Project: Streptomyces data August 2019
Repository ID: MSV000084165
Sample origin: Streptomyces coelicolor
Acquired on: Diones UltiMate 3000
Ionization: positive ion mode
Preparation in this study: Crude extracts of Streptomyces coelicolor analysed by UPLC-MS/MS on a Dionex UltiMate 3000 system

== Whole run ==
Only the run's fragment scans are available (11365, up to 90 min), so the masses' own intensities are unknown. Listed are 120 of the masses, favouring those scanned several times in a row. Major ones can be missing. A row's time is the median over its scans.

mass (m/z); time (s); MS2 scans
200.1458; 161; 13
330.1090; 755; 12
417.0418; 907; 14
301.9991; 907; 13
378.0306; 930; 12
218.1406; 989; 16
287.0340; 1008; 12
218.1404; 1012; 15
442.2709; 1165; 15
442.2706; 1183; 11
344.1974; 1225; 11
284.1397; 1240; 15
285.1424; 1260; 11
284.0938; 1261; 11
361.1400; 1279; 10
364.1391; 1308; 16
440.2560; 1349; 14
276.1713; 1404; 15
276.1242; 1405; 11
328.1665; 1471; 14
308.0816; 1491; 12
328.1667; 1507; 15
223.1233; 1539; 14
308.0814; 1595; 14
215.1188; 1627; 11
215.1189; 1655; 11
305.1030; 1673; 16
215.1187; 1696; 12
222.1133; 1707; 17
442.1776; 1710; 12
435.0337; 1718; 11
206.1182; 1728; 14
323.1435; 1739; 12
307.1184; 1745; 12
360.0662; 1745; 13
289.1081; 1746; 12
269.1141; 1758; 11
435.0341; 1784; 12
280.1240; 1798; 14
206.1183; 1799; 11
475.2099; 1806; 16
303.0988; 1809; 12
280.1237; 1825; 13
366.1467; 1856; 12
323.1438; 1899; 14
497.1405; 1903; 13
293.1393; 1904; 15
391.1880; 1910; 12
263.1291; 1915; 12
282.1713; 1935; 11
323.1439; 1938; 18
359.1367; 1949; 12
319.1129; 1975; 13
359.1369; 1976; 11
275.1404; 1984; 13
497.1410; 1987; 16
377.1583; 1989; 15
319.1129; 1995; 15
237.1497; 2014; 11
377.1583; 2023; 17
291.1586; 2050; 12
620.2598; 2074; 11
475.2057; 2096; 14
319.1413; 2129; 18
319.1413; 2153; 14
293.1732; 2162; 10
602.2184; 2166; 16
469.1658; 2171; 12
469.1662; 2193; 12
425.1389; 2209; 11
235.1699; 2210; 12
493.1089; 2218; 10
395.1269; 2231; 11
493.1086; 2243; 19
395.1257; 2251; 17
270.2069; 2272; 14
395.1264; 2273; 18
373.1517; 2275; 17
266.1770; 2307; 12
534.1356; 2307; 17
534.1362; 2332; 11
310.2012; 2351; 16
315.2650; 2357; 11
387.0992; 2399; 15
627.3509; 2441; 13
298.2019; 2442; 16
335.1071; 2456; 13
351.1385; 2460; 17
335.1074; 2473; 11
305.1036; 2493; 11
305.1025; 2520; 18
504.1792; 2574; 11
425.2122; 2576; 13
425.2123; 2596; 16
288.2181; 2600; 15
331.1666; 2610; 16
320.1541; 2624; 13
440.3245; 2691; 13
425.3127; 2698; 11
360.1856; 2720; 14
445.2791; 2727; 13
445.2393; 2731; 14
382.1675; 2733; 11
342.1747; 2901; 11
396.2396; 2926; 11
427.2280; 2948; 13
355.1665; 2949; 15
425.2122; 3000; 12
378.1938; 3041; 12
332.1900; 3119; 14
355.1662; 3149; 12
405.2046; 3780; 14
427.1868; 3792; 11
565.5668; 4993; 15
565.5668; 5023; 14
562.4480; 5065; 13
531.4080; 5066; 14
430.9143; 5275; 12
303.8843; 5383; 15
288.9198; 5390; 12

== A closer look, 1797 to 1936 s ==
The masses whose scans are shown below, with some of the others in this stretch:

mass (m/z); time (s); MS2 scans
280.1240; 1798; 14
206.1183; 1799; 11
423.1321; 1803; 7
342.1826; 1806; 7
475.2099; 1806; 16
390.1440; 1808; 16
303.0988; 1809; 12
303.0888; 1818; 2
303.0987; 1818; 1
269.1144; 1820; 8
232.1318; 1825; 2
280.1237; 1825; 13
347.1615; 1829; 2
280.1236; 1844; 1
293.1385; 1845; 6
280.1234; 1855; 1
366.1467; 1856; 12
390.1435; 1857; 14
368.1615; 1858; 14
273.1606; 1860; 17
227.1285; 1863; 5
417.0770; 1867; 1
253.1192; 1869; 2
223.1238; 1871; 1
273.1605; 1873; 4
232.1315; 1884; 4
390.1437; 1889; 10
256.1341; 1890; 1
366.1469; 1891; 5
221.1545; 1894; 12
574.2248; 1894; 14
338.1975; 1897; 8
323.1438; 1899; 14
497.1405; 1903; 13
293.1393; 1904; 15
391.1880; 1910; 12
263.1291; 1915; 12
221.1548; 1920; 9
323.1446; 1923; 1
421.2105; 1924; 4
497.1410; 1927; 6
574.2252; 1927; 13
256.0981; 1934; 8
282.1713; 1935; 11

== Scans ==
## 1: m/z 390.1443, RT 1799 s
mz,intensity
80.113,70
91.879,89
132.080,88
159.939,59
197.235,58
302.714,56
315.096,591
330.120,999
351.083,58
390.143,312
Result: Likely formula C20H21N3O4 ([M+Na]+, ion C20H21N3NaO4+). Another ion of the same compound would help confirm this.
Peak formulas, by exact mass:
  132.080 C9H10N+
  315.096 C19H16NaO3+ (loss of CH5N3O)
  330.120 C18H17N3NaO2+ (loss of C2H4O2)
  390.143 C20H21N3NaO4+ (precursor)

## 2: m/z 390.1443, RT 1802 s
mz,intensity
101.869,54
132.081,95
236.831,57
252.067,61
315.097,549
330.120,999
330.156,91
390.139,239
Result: Likely formula C20H21N3O4 ([M+Na]+, ion C20H21N3NaO4+). Another ion of the same compound would help confirm this.
Peak formulas, by exact mass:
  132.081 C9H10N+
  252.067 C15H10NO3+
  315.097 C19H16NaO3+ (loss of CH5N3O)
  330.120 C18H17N3NaO2+ (loss of C2H4O2)
  390.139 C20H21N3NaO4+ (precursor)

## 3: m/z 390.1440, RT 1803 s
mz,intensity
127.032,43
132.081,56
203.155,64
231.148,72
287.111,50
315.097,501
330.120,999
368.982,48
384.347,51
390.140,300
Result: Likely formula C20H21N3O4 ([M+Na]+, ion C20H21N3NaO4+). Another ion of the same compound would help confirm this.
Peak formulas, by exact mass:
  132.081 C9H10N+
  231.148 C14H19N2O+
  315.097 C19H16NaO3+ (loss of CH5N3O)
  330.120 C18H17N3NaO2+ (loss of C2H4O2)
  390.140 C20H21N3NaO4+ (precursor)

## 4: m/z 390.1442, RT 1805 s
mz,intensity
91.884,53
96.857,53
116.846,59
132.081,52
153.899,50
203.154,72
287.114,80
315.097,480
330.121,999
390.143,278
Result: Likely formula C20H21N3O4 ([M+Na]+, ion C20H21N3NaO4+). Another ion of the same compound would help confirm this.
Peak formulas, by exact mass:
  132.081 C9H10N+
  287.114 C17H16N2NaO+
  315.097 C19H16NaO3+ (loss of CH5N3O)
  330.121 C18H17N3NaO2+ (loss of C2H4O2)
  390.143 C20H21N3NaO4+ (precursor)

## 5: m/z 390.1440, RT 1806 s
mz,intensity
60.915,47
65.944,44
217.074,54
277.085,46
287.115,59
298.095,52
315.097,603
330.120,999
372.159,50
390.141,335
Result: Likely formula C20H21N3O4 ([M+Na]+, ion C20H21N3NaO4+). Another ion of the same compound would help confirm this.
Peak formulas, by exact mass:
  287.115 C17H16N2NaO+
  315.097 C19H16NaO3+ (loss of CH5N3O)
  330.120 C18H17N3NaO2+ (loss of C2H4O2)
  390.141 C20H21N3NaO4+ (precursor)

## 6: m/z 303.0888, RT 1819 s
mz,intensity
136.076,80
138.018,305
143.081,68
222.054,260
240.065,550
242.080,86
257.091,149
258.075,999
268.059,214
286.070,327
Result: Ion formula C16H15O6+; adduct and structure open. This scan alone may not settle the call. Some main peaks are unassigned, so the spectrum may be mixed.

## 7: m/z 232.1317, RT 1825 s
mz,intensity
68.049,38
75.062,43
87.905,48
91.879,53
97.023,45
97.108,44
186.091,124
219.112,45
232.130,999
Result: Best ion formula, uncertain: C12H19NNaO2+. Another ion of the same compound would help confirm this.

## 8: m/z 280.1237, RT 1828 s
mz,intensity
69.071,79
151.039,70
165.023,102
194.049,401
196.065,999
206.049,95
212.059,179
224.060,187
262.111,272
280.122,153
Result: Best ion formula, uncertain: C12H18N5OS+.
Structure candidates for C12H17N5OS [M+H]+, most likely first:
  17% CSc1nc(N(C)CC=C(C)CO)c2[nH]cnc2n1 (in silico)
  83% not listed
Peak formulas, by exact mass:
  69.071 C5H9+
  165.023 C6H5N4S+
  194.049 C7H8N5S+ (loss of C5H10O)
  196.065 C7H10N5S+ (loss of C5H8O)
  206.049 C8H8N5S+ (loss of C4H10O)
  212.059 C7H10N5OS+ (loss of C5H8)
  224.060 C8H10N5OS+ (loss of C4H8)
  262.111 C12H16N5S+ (loss of H2O)
  280.122 C12H18N5OS+ (precursor)

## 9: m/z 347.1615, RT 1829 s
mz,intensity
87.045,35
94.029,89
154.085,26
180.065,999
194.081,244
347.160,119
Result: Tentative formulas, best first: C18H23N2O5+, score 0.50. If right, neutral C18H22N2O5, [M+H]+. If C18H23N2O5+: peaks explained: 194.081 C10H12NO3+, 180.065 C9H10NO3+, 94.029 C5H4NO+. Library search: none.

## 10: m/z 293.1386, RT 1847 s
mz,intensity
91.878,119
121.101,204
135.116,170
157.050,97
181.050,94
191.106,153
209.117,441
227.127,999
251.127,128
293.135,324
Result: Likely formula C16H20O5 ([M+H]+, ion C16H21O5+).
Peak formulas, by exact mass:
  121.101 C9H13+
  135.116 C10H15+
  157.050 C7H9O4+
  181.050 C9H9O4+
  191.106 C12H15O2+
  209.117 C12H17O3+ (loss of C4H4O2)
  227.127 C12H19O4+ (loss of C4H2O)
  251.127 C14H19O4+ (loss of C2H2O)
  293.135 C16H21O5+ (precursor)

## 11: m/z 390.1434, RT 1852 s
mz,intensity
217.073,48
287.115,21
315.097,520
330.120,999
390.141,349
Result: Likely formula C20H21N3O4 ([M+Na]+, ion C20H21N3NaO4+). Another ion of the same compound would help confirm this.
Peak formulas, by exact mass:
  217.073 C13H10N2Na+
  315.097 C19H16NaO3+ (loss of CH5N3O)
  330.120 C18H17N3NaO2+ (loss of C2H4O2)
  390.141 C20H21N3NaO4+ (precursor)

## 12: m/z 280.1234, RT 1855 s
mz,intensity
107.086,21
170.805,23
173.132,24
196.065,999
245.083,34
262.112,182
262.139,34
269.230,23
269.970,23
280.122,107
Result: Likely formula C12H17N5OS ([M+H]+, ion C12H18N5OS+).
Structure candidates for C12H17N5OS [M+H]+, most likely first:
  19% CSc1nc(NCC=C(C)CO)c2c(ncn2C)n1
  6% CSc1nc(NCC=C(C)CO)c2ncn(C)c2n1 (in silico)
  4% CSc1nc(N(C)CC=C(C)CO)c2[nH]cnc2n1 (in silico)
  71% not listed
Peak formulas, by exact mass:
  196.065 C7H10N5S+ (loss of C5H8O)
  262.112 C12H16N5S+ (loss of H2O)
  280.122 C12H18N5OS+ (precursor)

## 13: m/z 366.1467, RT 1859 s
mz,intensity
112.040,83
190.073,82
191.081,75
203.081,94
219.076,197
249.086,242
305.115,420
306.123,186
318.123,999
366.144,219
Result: Precursor loses C2H4O2 to 306.123. Tentative formulas, best first: C20H20N3O4+, score 0.62. If right, neutral C20H19N3O4, [M+H]+. If C20H20N3O4+: assigned product ions: 318.123 C19H16N3O2+, 306.123 C18H16N3O2+, 249.086 C12H13N2O4+, 219.076 C11H11N2O3+, 203.081 C11H11N2O2+, 191.081 C10H11N2O2+, 112.040 C5H6NO2+. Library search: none.

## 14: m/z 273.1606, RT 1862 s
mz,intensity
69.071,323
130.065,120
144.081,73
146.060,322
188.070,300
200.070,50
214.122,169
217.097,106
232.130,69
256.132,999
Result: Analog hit: Tryptophan butyl ester | CCCCOC(=O)C(N)Cc1c[nH]c2ccccc12 | [M+H]+ | delta +12.0000 | +C. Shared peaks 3, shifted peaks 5. Ion C16H21N2O2+, neutral C16H20N2O2. The formula is firmer than the structure.
Peak formulas, by exact mass:
  69.071 C5H9+
  130.065 C9H8N+
  144.081 C10H10N+
  146.060 C9H8NO+
  188.070 C11H10NO2+ (loss of C5H11N)
  200.070 C12H10NO2+ (loss of C4H11N)
  214.122 C14H16NO+ (loss of C2H5NO)
  256.132 C16H18NO2+ (loss of NH3)

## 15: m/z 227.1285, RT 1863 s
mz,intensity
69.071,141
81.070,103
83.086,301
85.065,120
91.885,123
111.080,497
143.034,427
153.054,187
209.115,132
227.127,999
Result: Likely formula C12H18O4 ([M+H]+, ion C12H19O4+).
Peak formulas, by exact mass:
  69.071 C5H9+
  81.070 C6H9+
  83.086 C6H11+
  85.065 C5H9O+
  111.080 C7H11O+
  143.034 C6H7O4+ (loss of C6H12)
  153.054 C8H9O3+ (loss of C4H10O)
  209.115 C12H17O3+ (loss of H2O)
  227.127 C12H19O4+ (precursor)

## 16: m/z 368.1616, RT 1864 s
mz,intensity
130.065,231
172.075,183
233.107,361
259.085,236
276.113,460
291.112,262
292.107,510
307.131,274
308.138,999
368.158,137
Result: Likely formula C20H21N3O4 ([M+H]+, ion C20H22N3O4+).
Peak formulas, by exact mass:
  130.065 C9H8N+
  172.075 C11H10NO+
  233.107 C16H13N2+
  259.085 C17H11N2O+
  276.113 C17H14N3O+ (loss of C3H8O3)
  291.112 C18H15N2O2+ (loss of C2H7NO2)
  292.107 C17H14N3O2+ (loss of C3H8O2)
  308.138 C18H18N3O2+ (loss of C2H4O2)
  368.158 C20H22N3O4+ (precursor)

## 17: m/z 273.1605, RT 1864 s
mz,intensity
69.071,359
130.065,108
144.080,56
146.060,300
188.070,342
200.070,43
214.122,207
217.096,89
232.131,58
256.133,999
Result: Likely formula C16H20N2O2 ([M+H]+, ion C16H21N2O2+). Class: Indoles and derivatives.
Structure candidates for C16H20N2O2 [M+H]+, most likely first:
  20% CC(C)=CCc1cccc2[nH]cc(CC(N)C(=O)O)c12
  12% R-n-dmat, C=CC(C)(C)n1cc(CC(N)C(=O)O)c2ccccc21
  4% 2-amino-3-[1-(3-methylbut-2-enyl)indol-3-yl]propanoic acid, CC(C)=CCn1cc(CC(N)C(=O)O)c2ccccc21
  4% 7-(3-methylbut-2-enyl)-tryptophan, CC(C)=CCc1cccc2c(CC(N)C(=O)O)c[nH]c12
  4% CC(C)=CCc1ccc2c(CC(N)C(=O)O)c[nH]c2c1
  56% not listed
Peak formulas, by exact mass:
  69.071 C5H9+
  130.065 C9H8N+
  144.080 C10H10N+
  146.060 C9H8NO+
  188.070 C11H10NO2+ (loss of C5H11N)
  200.070 C12H10NO2+ (loss of C4H11N)
  214.122 C14H16NO+ (loss of C2H5NO)
  217.096 C12H13N2O2+ (loss of C4H8)
  232.131 C14H18NO2+ (loss of C2H3N)
  256.133 C16H18NO2+ (loss of NH3)

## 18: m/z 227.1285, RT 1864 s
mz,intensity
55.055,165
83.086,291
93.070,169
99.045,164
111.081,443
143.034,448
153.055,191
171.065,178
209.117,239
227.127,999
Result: Likely formula C12H18O4 ([M+H]+, ion C12H19O4+).
Peak formulas, by exact mass:
  55.055 C4H7+
  83.086 C6H11+
  93.070 C7H9+
  99.045 C5H7O2+
  111.081 C7H11O+
  143.034 C6H7O4+ (loss of C6H12)
  153.055 C8H9O3+ (loss of C4H10O)
  171.065 C8H11O4+ (loss of C4H8)
  209.117 C12H17O3+ (loss of H2O)
  227.127 C12H19O4+ (precursor)

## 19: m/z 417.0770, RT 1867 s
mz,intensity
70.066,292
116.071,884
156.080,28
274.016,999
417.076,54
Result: By mass alone: 116.071 C5H10NO2+, 70.066 C4H8N+. Often a marker: 70.066 (proline immonium); isomers are possible. Tentative formulas, best first: C19H17N2O7S+, score 0.17. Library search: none.

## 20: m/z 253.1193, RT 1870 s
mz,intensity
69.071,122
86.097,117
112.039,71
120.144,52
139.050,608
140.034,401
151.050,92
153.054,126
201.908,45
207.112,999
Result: Likely formula C12H16N2O4 ([M+H]+, ion C12H17N2O4+). Class: Carboxylic acids and derivatives.
Structure candidates for C12H16N2O4 [M+H]+, most likely first:
  44% CCC(C)C(NC(=O)c1ncccc1O)C(=O)O
  4% CCC(C)C(NC(=O)c1ccc[nH]c1=O)C(=O)O
  52% not listed
Peak formulas, by exact mass:
  69.071 C5H9+
  86.097 C5H12N+
  112.039 C5H6NO2+
  139.050 C6H7N2O2+
  140.034 C6H6NO3+
  151.050 C7H7N2O2+
  153.054 C8H9O3+
  207.112 C11H15N2O2+ (loss of CH2O2)

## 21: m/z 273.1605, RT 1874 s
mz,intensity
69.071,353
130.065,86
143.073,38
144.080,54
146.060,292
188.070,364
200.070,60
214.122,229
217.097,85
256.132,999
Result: Likely formula C16H20N2O2 ([M+H]+, ion C16H21N2O2+). Class: Indoles and derivatives.
Structure candidates for C16H20N2O2 [M+H]+, most likely first:
  20% CC(C)=CCc1cccc2[nH]cc(CC(N)C(=O)O)c12
  12% R-n-dmat, C=CC(C)(C)n1cc(CC(N)C(=O)O)c2ccccc21
  4% 2-amino-3-[1-(3-methylbut-2-enyl)indol-3-yl]propanoic acid, CC(C)=CCn1cc(CC(N)C(=O)O)c2ccccc21
  4% 7-(3-methylbut-2-enyl)-tryptophan, CC(C)=CCc1cccc2c(CC(N)C(=O)O)c[nH]c12
  4% CC(C)=CCc1ccc2c(CC(N)C(=O)O)c[nH]c2c1
  56% not listed
Peak formulas, by exact mass:
  69.071 C5H9+
  130.065 C9H8N+
  144.080 C10H10N+
  146.060 C9H8NO+
  188.070 C11H10NO2+ (loss of C5H11N)
  200.070 C12H10NO2+ (loss of C4H11N)
  214.122 C14H16NO+ (loss of C2H5NO)
  217.097 C12H13N2O2+ (loss of C4H8)
  256.132 C16H18NO2+ (loss of NH3)

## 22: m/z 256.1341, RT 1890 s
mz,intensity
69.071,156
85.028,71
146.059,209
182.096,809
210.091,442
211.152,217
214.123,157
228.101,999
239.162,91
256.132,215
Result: Ion formula C16H18NO2+; adduct and structure open.
Peak formulas, by exact mass:
  69.071 C5H9+
  85.028 C4H5O2+
  146.059 C9H8NO+
  182.096 C13H12N+ (loss of C3H6O2)
  210.091 C14H12NO+ (loss of C2H6O)
  214.123 C14H16NO+ (loss of C2H2O)
  228.101 C14H14NO2+ (loss of C2H4)
  256.132 C16H18NO2+ (precursor)

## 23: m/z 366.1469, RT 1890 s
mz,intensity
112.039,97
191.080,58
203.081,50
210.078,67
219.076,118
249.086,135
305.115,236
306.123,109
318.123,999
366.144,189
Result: Precursor loses C2H4O2 to 306.123. By mass alone: 112.039 C5H6NO2+. Tentative formulas, best first: C20H20N3O4+, score 0.20. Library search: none.

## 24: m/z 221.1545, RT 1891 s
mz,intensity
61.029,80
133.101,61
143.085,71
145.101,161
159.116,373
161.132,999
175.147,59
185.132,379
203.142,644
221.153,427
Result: Ion formula C14H21O2+; adduct and structure open.
Peak formulas, by exact mass:
  61.029 C2H5O2+
  133.101 C10H13+ (loss of C4H8O2)
  143.085 C11H11+
  145.101 C11H13+ (loss of C3H8O2)
  159.116 C12H15+ (loss of C2H6O2)
  161.132 C12H17+ (loss of C2H4O2)
  175.147 C13H19+ (loss of CH2O2)
  185.132 C14H17+ (loss of 2 H2O)
  203.142 C14H19O+ (loss of H2O)
  221.153 C14H21O2+ (precursor)

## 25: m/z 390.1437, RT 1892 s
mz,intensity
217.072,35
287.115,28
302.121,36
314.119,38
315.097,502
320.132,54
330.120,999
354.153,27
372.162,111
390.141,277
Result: Likely formula C20H21N3O4 ([M+Na]+, ion C20H21N3NaO4+). Another ion of the same compound would help confirm this.
Peak formulas, by exact mass:
  315.097 C19H16NaO3+ (loss of CH5N3O)
  330.120 C18H17N3NaO2+ (loss of C2H4O2)
  390.141 C20H21N3NaO4+ (precursor)

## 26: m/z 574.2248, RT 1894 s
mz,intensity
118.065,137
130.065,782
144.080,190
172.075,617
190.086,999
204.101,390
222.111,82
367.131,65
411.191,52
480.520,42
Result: By mass alone: 130.065 C9H8N+, 118.065 C8H8N+. Often a marker: 130.065 (indole methylene); isomers are possible. Tentative formulas, best first: C36H32NO6+, score 0.15. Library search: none.

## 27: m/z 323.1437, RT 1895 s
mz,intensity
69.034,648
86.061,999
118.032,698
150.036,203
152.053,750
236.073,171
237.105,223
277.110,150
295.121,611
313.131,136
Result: Best ion formula, uncertain: C16H23N2O3S+.
Peak formulas, by exact mass:
  69.034 C4H5O+
  86.061 C4H8NO+
  118.032 C4H8NOS+
  150.036 C8H8NS+
  152.053 C8H10NS+
  236.073 C12H14NO2S+ (loss of C4H9NO)
  237.105 C12H17N2OS+ (loss of C4H6O2)

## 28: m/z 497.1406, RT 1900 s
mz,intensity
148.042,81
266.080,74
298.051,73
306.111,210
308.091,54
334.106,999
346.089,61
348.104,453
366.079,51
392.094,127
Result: Best ion formula, uncertain: C25H25N2O7S+.
Peak formulas, by exact mass:
  148.042 C5H10NO2S+
  266.080 C16H12NO3+
  306.111 C19H16NO3+
  308.091 C18H14NO4+
  334.106 C20H16NO4+

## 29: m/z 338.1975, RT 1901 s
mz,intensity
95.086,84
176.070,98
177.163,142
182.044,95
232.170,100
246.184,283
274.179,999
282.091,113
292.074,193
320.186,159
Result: Likely formula C18H27NO5 ([M+H]+, ion C18H28NO5+).
Peak formulas, by exact mass:
  95.086 C7H11+
  176.070 C10H10NO2+
  177.163 C13H21+
  182.044 C8H8NO4+
  232.170 C15H22NO+
  246.184 C16H24NO+ (loss of C2H4O4)
  274.179 C17H24NO2+ (loss of CH2O2 + H2O)
  320.186 C18H26NO4+ (loss of H2O)

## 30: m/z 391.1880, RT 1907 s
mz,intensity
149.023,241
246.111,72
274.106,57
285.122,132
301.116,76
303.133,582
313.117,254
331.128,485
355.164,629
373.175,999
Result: Likely formula C20H26N2O6 ([M+H]+, ion C20H27N2O6+).
Peak formulas, by exact mass:
  149.023 C8H5O3+
  246.111 C14H16NO3+
  274.106 C15H16NO4+
  285.122 C16H17N2O3+
  301.116 C16H17N2O4+ (loss of C4H10O2)
  303.133 C16H19N2O4+ (loss of C4H8O2)
  313.117 C17H17N2O4+
  331.128 C17H19N2O5+ (loss of C3H8O)
  355.164 C20H23N2O4+ (loss of 2 H2O)
  373.175 C20H25N2O5+ (loss of H2O)

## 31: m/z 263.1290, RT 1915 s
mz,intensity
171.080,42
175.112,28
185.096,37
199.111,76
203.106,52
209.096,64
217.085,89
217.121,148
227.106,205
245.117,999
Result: Likely formula C15H18O4 ([M+H]+, ion C15H19O4+).
Peak formulas, by exact mass:
  171.080 C12H11O+ (loss of C3H8O3)
  199.111 C14H15O+ (loss of CH2O2 + H2O)
  203.106 C13H15O2+ (loss of C2H4O2)
  209.096 C15H13O+ (loss of 3 H2O)
  217.085 C13H13O3+ (loss of C2H6O)
  217.121 C14H17O2+ (loss of CH2O2)
  227.106 C15H15O2+ (loss of 2 H2O)
  245.117 C15H17O3+ (loss of H2O)

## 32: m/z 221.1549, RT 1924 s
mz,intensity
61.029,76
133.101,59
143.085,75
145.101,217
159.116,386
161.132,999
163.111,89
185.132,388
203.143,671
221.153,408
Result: Ion formula C14H21O2+; adduct and structure open.
Peak formulas, by exact mass:
  61.029 C2H5O2+
  133.101 C10H13+ (loss of C4H8O2)
  143.085 C11H11+
  145.101 C11H13+ (loss of C3H8O2)
  159.116 C12H15+ (loss of C2H6O2)
  161.132 C12H17+ (loss of C2H4O2)
  163.111 C11H15O+ (loss of C3H6O)
  185.132 C14H17+ (loss of 2 H2O)
  203.143 C14H19O+ (loss of H2O)
  221.153 C14H21O2+ (precursor)

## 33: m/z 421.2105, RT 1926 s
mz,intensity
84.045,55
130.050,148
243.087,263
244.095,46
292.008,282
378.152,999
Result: By mass alone: 130.050 C5H8NO3+, 84.045 C4H6NO+. No confident formula. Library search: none.

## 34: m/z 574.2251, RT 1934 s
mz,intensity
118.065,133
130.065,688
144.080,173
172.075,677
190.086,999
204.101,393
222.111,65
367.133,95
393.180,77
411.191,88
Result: By mass alone: 130.065 C9H8N+, 118.065 C8H8N+. Often a marker: 130.065 (indole methylene); isomers are possible. No confident formula. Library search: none.

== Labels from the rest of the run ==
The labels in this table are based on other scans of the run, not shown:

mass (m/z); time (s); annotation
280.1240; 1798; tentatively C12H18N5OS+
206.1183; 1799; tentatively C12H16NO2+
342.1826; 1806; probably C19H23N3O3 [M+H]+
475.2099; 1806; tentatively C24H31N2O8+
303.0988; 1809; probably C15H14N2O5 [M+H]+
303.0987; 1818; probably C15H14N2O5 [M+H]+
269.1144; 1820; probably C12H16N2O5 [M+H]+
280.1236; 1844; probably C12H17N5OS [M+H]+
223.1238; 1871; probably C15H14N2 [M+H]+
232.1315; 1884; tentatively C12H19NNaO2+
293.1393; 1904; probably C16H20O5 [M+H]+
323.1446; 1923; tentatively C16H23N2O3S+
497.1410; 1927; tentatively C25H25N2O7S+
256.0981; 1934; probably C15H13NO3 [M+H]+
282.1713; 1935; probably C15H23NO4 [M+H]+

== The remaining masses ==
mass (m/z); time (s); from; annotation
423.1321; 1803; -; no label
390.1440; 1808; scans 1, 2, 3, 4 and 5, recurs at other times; probably C20H21N3O4 [M+Na]+ (perhaps background, or a peak's tail)
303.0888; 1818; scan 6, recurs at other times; probably C16H15O6+ (the spectrum may be mixed) (perhaps background, or a peak's tail)
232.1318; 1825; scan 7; tentatively C12H19NNaO2+
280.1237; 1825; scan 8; tentatively C12H18N5OS+
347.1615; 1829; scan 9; no label
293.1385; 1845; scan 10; probably C16H20O5 [M+H]+
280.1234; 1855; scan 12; probably C12H17N5OS [M+H]+
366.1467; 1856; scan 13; no label
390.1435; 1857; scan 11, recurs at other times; probably C20H21N3O4 [M+Na]+ (perhaps background, or a peak's tail)
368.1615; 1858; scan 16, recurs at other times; probably C20H21N3O4 [M+H]+ (perhaps background, or a peak's tail)
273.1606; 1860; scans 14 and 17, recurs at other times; probably C16H20N2O2 [M+H]+ (perhaps background, or a peak's tail)
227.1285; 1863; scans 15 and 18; probably C12H18O4 [M+H]+
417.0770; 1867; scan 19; no label
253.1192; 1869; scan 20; probably C12H16N2O4 [M+H]+
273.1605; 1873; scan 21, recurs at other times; probably C16H20N2O2 [M+H]+ (perhaps background, or a peak's tail)
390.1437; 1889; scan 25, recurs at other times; probably C20H21N3O4 [M+Na]+ (perhaps background, or a peak's tail)
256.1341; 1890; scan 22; C16H18NO2+
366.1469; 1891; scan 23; no label
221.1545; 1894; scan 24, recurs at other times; C14H21O2+ (perhaps background, or a peak's tail)
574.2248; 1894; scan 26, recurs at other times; no label (perhaps background, or a peak's tail)
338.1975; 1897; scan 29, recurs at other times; probably C18H27NO5 [M+H]+ (perhaps background, or a peak's tail)
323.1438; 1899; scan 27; tentatively C16H23N2O3S+
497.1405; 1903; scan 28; tentatively C25H25N2O7S+
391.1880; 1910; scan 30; probably C20H26N2O6 [M+H]+
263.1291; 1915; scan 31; probably C15H18O4 [M+H]+
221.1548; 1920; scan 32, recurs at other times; C14H21O2+ (perhaps background, or a peak's tail)
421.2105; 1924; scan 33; no label
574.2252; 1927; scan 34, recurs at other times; no label (perhaps background, or a peak's tail)